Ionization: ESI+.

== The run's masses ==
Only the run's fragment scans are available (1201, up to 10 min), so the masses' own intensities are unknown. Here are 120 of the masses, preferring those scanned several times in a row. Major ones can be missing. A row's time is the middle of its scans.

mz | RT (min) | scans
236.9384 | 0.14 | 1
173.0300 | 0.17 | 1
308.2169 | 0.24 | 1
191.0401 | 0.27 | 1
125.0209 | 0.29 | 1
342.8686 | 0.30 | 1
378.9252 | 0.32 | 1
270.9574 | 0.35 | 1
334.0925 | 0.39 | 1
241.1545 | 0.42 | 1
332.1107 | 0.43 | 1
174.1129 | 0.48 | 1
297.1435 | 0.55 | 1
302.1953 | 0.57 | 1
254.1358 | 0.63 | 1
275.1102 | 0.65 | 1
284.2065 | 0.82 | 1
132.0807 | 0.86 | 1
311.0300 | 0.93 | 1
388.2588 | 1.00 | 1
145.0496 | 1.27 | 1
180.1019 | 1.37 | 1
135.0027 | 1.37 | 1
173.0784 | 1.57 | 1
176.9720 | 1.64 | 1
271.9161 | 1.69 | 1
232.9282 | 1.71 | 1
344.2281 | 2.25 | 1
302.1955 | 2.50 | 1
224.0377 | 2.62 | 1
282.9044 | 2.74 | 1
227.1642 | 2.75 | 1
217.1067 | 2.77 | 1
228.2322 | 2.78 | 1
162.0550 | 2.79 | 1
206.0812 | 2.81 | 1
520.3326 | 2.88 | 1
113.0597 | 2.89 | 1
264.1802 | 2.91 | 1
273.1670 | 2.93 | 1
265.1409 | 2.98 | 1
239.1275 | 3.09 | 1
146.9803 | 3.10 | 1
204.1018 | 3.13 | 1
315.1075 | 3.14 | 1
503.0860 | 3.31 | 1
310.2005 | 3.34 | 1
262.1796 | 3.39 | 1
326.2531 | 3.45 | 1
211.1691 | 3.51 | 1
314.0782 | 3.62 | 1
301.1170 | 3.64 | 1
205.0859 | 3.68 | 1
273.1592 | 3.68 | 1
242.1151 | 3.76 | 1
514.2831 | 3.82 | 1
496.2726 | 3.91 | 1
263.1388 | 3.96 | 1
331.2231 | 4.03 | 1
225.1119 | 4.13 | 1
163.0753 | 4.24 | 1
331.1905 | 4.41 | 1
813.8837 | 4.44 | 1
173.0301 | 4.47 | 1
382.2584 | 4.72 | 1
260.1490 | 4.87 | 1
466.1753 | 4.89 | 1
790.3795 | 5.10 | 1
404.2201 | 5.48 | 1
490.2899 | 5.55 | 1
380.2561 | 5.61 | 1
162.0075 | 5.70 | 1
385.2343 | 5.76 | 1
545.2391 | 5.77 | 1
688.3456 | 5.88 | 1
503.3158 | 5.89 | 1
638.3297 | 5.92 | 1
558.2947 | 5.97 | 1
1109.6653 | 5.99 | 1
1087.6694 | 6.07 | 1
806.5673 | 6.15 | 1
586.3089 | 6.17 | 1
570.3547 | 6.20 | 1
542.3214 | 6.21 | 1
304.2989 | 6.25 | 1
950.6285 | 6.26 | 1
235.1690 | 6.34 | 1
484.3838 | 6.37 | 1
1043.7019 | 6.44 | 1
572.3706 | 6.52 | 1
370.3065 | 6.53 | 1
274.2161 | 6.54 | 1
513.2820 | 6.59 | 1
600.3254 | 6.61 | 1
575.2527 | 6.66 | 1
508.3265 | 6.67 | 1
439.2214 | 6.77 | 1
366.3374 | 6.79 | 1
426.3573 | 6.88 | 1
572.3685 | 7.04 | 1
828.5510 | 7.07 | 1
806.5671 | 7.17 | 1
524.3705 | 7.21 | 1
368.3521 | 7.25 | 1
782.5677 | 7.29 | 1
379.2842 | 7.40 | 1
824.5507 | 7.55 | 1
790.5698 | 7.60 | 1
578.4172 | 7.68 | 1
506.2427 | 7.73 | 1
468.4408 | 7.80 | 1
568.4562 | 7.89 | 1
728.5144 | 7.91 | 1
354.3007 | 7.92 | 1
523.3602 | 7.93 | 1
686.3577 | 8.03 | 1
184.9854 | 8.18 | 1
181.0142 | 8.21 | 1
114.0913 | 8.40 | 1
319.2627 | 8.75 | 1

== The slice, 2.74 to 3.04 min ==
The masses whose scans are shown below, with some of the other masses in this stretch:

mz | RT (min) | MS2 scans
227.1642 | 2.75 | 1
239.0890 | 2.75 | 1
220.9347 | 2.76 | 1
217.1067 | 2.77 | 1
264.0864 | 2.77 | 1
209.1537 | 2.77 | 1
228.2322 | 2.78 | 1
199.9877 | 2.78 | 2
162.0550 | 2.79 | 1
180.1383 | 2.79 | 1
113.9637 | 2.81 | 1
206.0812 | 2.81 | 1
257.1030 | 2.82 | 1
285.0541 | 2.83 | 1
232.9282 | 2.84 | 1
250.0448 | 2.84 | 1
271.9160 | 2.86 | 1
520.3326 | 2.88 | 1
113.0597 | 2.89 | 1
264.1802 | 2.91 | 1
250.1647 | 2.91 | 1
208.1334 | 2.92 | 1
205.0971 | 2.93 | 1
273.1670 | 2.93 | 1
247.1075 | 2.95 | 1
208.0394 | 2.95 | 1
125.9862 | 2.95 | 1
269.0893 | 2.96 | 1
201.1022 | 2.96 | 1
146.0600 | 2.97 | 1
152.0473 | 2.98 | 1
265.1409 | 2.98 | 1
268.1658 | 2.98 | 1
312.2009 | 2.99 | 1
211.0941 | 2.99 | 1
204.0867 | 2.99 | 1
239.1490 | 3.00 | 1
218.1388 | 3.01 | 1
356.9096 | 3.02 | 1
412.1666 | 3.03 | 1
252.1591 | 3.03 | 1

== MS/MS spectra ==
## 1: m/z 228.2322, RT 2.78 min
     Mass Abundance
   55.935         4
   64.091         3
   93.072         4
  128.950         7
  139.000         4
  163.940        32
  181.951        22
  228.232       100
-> Likely inorganic or metal-containing ion. Estimated probability 0.80.

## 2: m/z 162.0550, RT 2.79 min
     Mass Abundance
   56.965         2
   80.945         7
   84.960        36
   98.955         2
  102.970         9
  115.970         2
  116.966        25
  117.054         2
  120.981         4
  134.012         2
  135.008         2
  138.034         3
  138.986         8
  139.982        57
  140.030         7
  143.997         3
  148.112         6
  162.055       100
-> Likely magnesium adduct ion: MgC3H12N3OS+. Estimated probability 0.56.

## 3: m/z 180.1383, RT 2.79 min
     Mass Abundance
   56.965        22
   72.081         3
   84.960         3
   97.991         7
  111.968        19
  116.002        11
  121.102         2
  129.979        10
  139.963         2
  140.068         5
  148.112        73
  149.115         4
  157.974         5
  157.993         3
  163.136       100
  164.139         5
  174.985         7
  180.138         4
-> Neutral losses: CH4O to 148.112. Tentative composition C11H18NO+. Estimated probability 0.88.

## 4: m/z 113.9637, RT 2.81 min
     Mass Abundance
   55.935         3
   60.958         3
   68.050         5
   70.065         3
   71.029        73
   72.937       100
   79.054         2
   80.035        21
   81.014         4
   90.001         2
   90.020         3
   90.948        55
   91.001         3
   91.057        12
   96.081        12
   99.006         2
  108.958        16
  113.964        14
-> Likely iron adduct ion: FeC2H4NO+. Estimated probability 0.97.

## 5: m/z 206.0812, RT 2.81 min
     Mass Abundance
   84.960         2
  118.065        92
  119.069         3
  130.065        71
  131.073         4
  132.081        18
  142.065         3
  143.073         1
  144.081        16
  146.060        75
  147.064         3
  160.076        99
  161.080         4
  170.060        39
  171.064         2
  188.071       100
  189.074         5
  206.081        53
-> Neutral formula C11H11NO3 ([M+H]+); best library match Indolelactic acid, SMILES O=C(O)C(O)Cc1c[nH]c2ccccc12. Isomers are not excluded. Belongs to Indoles and derivatives.

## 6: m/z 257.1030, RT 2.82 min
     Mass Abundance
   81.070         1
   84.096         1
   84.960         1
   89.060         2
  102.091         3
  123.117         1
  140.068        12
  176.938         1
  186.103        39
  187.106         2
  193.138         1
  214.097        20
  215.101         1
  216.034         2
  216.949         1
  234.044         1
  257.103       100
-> Neutral losses: HNCO to 214.097. [M+H]+ of C13H12N4O2, probably Lumiflavin, Cc1cc2nc3c(O)nc(=O)nc-3n(C)c2cc1C. Estimated probability 0.81. Class: Pteridines and derivatives.
Chance of each structure for C13H12N4O2 [M+H]+: Lumiflavin, Cc1cc2nc3c(O)nc(=O)nc-3n(C)c2cc1C 0.81; something else 0.19

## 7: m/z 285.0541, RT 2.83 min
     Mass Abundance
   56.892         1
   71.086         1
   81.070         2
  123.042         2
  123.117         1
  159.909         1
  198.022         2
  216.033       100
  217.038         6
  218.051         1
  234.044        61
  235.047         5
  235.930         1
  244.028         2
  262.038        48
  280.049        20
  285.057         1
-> Likely calcium adduct ion: CaC13H13N2O3+. Estimated probability 0.75.

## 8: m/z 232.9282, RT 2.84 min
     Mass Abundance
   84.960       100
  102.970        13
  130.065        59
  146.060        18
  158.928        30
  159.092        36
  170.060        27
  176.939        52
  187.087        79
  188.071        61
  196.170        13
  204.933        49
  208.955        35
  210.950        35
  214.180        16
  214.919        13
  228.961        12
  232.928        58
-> Likely inorganic or metal-containing ion. This scan alone may not settle the call. Estimated probability 0.78.

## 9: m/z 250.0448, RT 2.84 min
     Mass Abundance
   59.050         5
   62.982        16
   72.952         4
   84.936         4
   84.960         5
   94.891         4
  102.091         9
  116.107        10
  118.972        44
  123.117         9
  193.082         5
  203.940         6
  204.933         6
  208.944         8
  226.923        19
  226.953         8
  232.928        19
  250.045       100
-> Comes out with scan 5, and together they fit one molecule, C11H11NO3, as [M+H]+ there and [M+2Na-H]+ here. Without that clue: Likely inorganic or metal-containing ion. Estimated probability 0.80.

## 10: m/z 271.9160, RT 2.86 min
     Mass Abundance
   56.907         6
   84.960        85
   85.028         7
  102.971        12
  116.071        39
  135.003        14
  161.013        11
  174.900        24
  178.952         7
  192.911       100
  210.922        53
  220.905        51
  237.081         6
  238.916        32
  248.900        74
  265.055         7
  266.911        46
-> Likely inorganic or metal-containing ion. Estimated probability 0.80.

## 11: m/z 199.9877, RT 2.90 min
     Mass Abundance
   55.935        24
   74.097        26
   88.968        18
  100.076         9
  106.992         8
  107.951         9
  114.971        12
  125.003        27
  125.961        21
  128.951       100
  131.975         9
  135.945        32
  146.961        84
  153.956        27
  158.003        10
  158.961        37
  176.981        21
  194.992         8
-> Likely inorganic or metal-containing ion. Estimated probability 0.80.

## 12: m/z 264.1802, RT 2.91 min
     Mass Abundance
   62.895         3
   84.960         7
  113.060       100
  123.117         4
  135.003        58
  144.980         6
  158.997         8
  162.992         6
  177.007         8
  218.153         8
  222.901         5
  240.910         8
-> Ion C12H26NO5+, likely [M+NH4]+ of C12H22O5; structure open. Estimated probability 0.87.
Chance of each structure for C12H22O5 [M+NH4]+: 2-[2-(2-ethoxyethoxy)ethoxy]ethyl 2-methylprop-2-enoate, C=C(C)C(=O)OCCOCCOCCOCC 0.27; something else 0.73

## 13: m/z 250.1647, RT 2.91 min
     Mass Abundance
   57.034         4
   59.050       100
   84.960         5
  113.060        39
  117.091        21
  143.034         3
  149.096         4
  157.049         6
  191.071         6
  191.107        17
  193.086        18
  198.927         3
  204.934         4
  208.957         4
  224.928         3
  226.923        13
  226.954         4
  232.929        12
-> Ion C11H24NO5+, likely [M+NH4]+ of C11H20O5; structure open. Estimated probability 0.82.

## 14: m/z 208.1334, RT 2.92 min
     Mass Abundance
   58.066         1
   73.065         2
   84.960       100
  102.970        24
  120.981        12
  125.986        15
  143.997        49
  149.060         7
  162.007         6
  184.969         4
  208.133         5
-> Tentative composition C12H18NO2+. Some main peaks are unassigned, so the spectrum may be mixed.

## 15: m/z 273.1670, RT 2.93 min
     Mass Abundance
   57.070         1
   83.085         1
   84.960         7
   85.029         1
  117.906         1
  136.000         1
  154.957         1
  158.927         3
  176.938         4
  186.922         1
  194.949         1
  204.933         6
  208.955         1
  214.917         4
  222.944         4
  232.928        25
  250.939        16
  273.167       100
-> Likely inorganic or metal-containing ion. Estimated probability 0.80.

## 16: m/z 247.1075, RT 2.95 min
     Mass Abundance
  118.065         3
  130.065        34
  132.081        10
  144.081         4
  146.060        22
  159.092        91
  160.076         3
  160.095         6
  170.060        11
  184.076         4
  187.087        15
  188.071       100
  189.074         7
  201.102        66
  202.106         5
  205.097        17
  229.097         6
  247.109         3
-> Putatively N-Acetyltryptophan (C13H14N2O3, [M+H]+): C(c1c[nH]c2ccccc12)C(NC(C)=O)C(=O)O. (Organic acids and derivatives > Carboxylic acids and derivatives)

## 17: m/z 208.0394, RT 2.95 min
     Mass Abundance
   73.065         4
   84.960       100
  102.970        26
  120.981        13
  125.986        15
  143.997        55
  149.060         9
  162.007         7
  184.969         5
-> Likely calcium adduct ion: CaC7H10N3O2+. Estimated probability 0.80.

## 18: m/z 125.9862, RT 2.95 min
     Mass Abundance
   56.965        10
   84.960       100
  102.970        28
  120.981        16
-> Likely calcium adduct ion: CaC3H4NO2+. Estimated probability 0.65.

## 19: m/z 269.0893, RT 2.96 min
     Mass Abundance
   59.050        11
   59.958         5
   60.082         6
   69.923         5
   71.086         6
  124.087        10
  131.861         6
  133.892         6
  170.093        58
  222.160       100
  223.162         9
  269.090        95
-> Elutes with scan 16, and together they fit one molecule, C13H14N2O3, as [M+H]+ there and [M+Na]+ here. That would make the ion C13H14N2NaO3+.

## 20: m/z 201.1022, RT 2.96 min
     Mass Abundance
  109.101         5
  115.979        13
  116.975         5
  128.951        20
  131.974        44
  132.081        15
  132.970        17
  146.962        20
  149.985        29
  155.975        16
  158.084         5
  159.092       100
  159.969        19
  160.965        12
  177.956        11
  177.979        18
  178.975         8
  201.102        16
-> Neutral losses: C2H2O to 159.092. Tentative composition C12H13N2O+. Some main peaks are unassigned, so the spectrum may be mixed.

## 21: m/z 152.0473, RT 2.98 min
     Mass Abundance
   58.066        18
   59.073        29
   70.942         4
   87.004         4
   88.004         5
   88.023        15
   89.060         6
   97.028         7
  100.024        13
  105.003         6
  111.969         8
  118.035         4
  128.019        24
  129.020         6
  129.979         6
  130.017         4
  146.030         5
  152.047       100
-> Tentative composition C6H11KNO+. Another ion of the same compound would help confirm this.

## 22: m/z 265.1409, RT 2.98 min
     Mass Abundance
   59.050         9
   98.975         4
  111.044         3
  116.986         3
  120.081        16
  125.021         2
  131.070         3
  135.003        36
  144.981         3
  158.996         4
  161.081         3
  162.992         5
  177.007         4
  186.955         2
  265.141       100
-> Low-mass fragments fit 161.081 C7H13O4+, 131.070 C6H11O3+, 120.081 C8H10N+, 111.044 C6H7O2+, 59.050 C3H7O+. Formula: undetermined. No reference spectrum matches.

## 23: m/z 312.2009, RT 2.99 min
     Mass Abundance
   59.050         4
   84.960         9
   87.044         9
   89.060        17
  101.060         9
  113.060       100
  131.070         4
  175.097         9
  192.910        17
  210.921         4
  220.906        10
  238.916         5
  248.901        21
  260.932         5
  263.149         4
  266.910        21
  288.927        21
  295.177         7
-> Low-mass fragments fit 113.060 C6H9O2+, 101.060 C5H9O2+, 89.060 C4H9O2+, 87.044 C4H7O2+. Tentative formulas, best first: C13H30NO7+ 0.13. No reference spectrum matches.

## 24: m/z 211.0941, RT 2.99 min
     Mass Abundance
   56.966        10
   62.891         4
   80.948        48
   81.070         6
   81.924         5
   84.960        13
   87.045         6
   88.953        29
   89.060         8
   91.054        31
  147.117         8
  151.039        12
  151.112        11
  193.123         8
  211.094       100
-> Tentative composition C9H16NaO4+. The call may need more than this one scan.

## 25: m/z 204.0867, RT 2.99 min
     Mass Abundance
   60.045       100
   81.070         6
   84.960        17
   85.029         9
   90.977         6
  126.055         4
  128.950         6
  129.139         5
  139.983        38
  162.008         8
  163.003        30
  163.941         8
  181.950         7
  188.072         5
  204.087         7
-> Tentative composition C8H14NO5+. This scan alone may not settle the call. Estimated probability 0.69.

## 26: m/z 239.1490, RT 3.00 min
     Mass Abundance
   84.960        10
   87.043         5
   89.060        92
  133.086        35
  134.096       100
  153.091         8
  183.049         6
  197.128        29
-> Composition C10H23O6+; not identified further.

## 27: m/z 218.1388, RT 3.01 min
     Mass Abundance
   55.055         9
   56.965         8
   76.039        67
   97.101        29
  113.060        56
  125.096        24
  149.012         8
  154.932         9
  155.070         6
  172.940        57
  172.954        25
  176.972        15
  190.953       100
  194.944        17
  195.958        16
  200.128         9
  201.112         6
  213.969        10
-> Composition C10H20NO4+; not identified further.

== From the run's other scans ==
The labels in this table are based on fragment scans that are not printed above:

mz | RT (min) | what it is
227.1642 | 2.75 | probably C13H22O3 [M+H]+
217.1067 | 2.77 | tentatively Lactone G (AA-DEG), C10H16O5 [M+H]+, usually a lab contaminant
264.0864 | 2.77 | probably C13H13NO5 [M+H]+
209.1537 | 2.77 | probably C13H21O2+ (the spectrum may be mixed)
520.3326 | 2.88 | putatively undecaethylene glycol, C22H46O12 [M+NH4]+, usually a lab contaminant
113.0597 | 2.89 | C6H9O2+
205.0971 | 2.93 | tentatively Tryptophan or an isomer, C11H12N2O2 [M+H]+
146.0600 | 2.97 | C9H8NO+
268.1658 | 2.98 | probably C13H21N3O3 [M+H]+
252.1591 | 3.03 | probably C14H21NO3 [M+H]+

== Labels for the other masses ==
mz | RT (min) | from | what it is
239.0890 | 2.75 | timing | probably [M+Na]+ of the molecule that gives 217.1067 (tentatively Lactone G (AA-DEG)), usually a lab contaminant
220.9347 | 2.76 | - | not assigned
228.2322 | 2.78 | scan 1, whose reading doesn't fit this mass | not assigned
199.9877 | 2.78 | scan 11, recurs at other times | probably an inorganic or metal-containing ion (perhaps background, or a peak's tail)
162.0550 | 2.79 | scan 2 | probably a magnesium adduct ion
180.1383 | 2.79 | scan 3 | tentatively C11H18NO+
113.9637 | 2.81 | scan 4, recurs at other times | probably an iron adduct ion (perhaps background, or a peak's tail)
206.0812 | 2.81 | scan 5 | putatively Indolelactic acid, C11H11NO3 [M+H]+
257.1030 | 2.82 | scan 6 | likely Lumiflavin, C13H12N4O2 [M+H]+
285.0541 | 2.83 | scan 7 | probably a calcium adduct ion
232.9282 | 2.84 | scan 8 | probably an inorganic or metal-containing ion
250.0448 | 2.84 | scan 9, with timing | probably [M+2Na-H]+ of the molecule that gives 206.0812 (putatively Indolelactic acid)
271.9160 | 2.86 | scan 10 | probably an inorganic or metal-containing ion
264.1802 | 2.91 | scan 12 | probably C12H22O5 [M+NH4]+
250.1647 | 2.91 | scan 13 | probably C11H20O5 [M+NH4]+
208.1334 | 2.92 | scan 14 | tentatively C12H18NO2+ (the spectrum may be mixed)
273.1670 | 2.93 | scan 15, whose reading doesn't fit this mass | not assigned
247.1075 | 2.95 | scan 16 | putatively N-Acetyltryptophan, C13H14N2O3 [M+H]+
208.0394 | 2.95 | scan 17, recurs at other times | probably a calcium adduct ion (perhaps background, or a peak's tail)
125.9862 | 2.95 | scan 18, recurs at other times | probably a calcium adduct ion (perhaps background, or a peak's tail)
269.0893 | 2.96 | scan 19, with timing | probably [M+Na]+ of the molecule that gives 247.1075 (putatively N-Acetyltryptophan)
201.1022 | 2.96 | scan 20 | tentatively C12H13N2O+ (the spectrum may be mixed)
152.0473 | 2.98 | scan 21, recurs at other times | tentatively C6H11KNO+ (perhaps background, or a peak's tail)
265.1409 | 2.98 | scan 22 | not assigned
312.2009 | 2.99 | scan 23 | not assigned
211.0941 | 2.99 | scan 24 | tentatively C9H16NaO4+
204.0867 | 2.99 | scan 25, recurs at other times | tentatively C8H14NO5+ (perhaps background, or a peak's tail)
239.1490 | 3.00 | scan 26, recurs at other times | probably C10H23O6+ (perhaps background, or a peak's tail)
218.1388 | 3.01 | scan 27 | probably C10H20NO4+
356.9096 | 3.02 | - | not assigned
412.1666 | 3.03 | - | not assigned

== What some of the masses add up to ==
- At 2.77 min, 2 masses probably come from one molecule, tentatively Lactone G (AA-DEG) (C10H16O5), usually a lab contaminant: 217.1067 [M+H]+ and 239.0890 [M+Na]+.
- At 2.81 min, 2 masses probably come from one molecule, putatively Indolelactic acid (C11H11NO3): 206.0812 [M+H]+ and 250.0448 [M+2Na-H]+.
- At 2.95 min, 2 masses probably come from one molecule, putatively N-Acetyltryptophan (C13H14N2O3): 247.1075 [M+H]+ and 269.0893 [M+Na]+.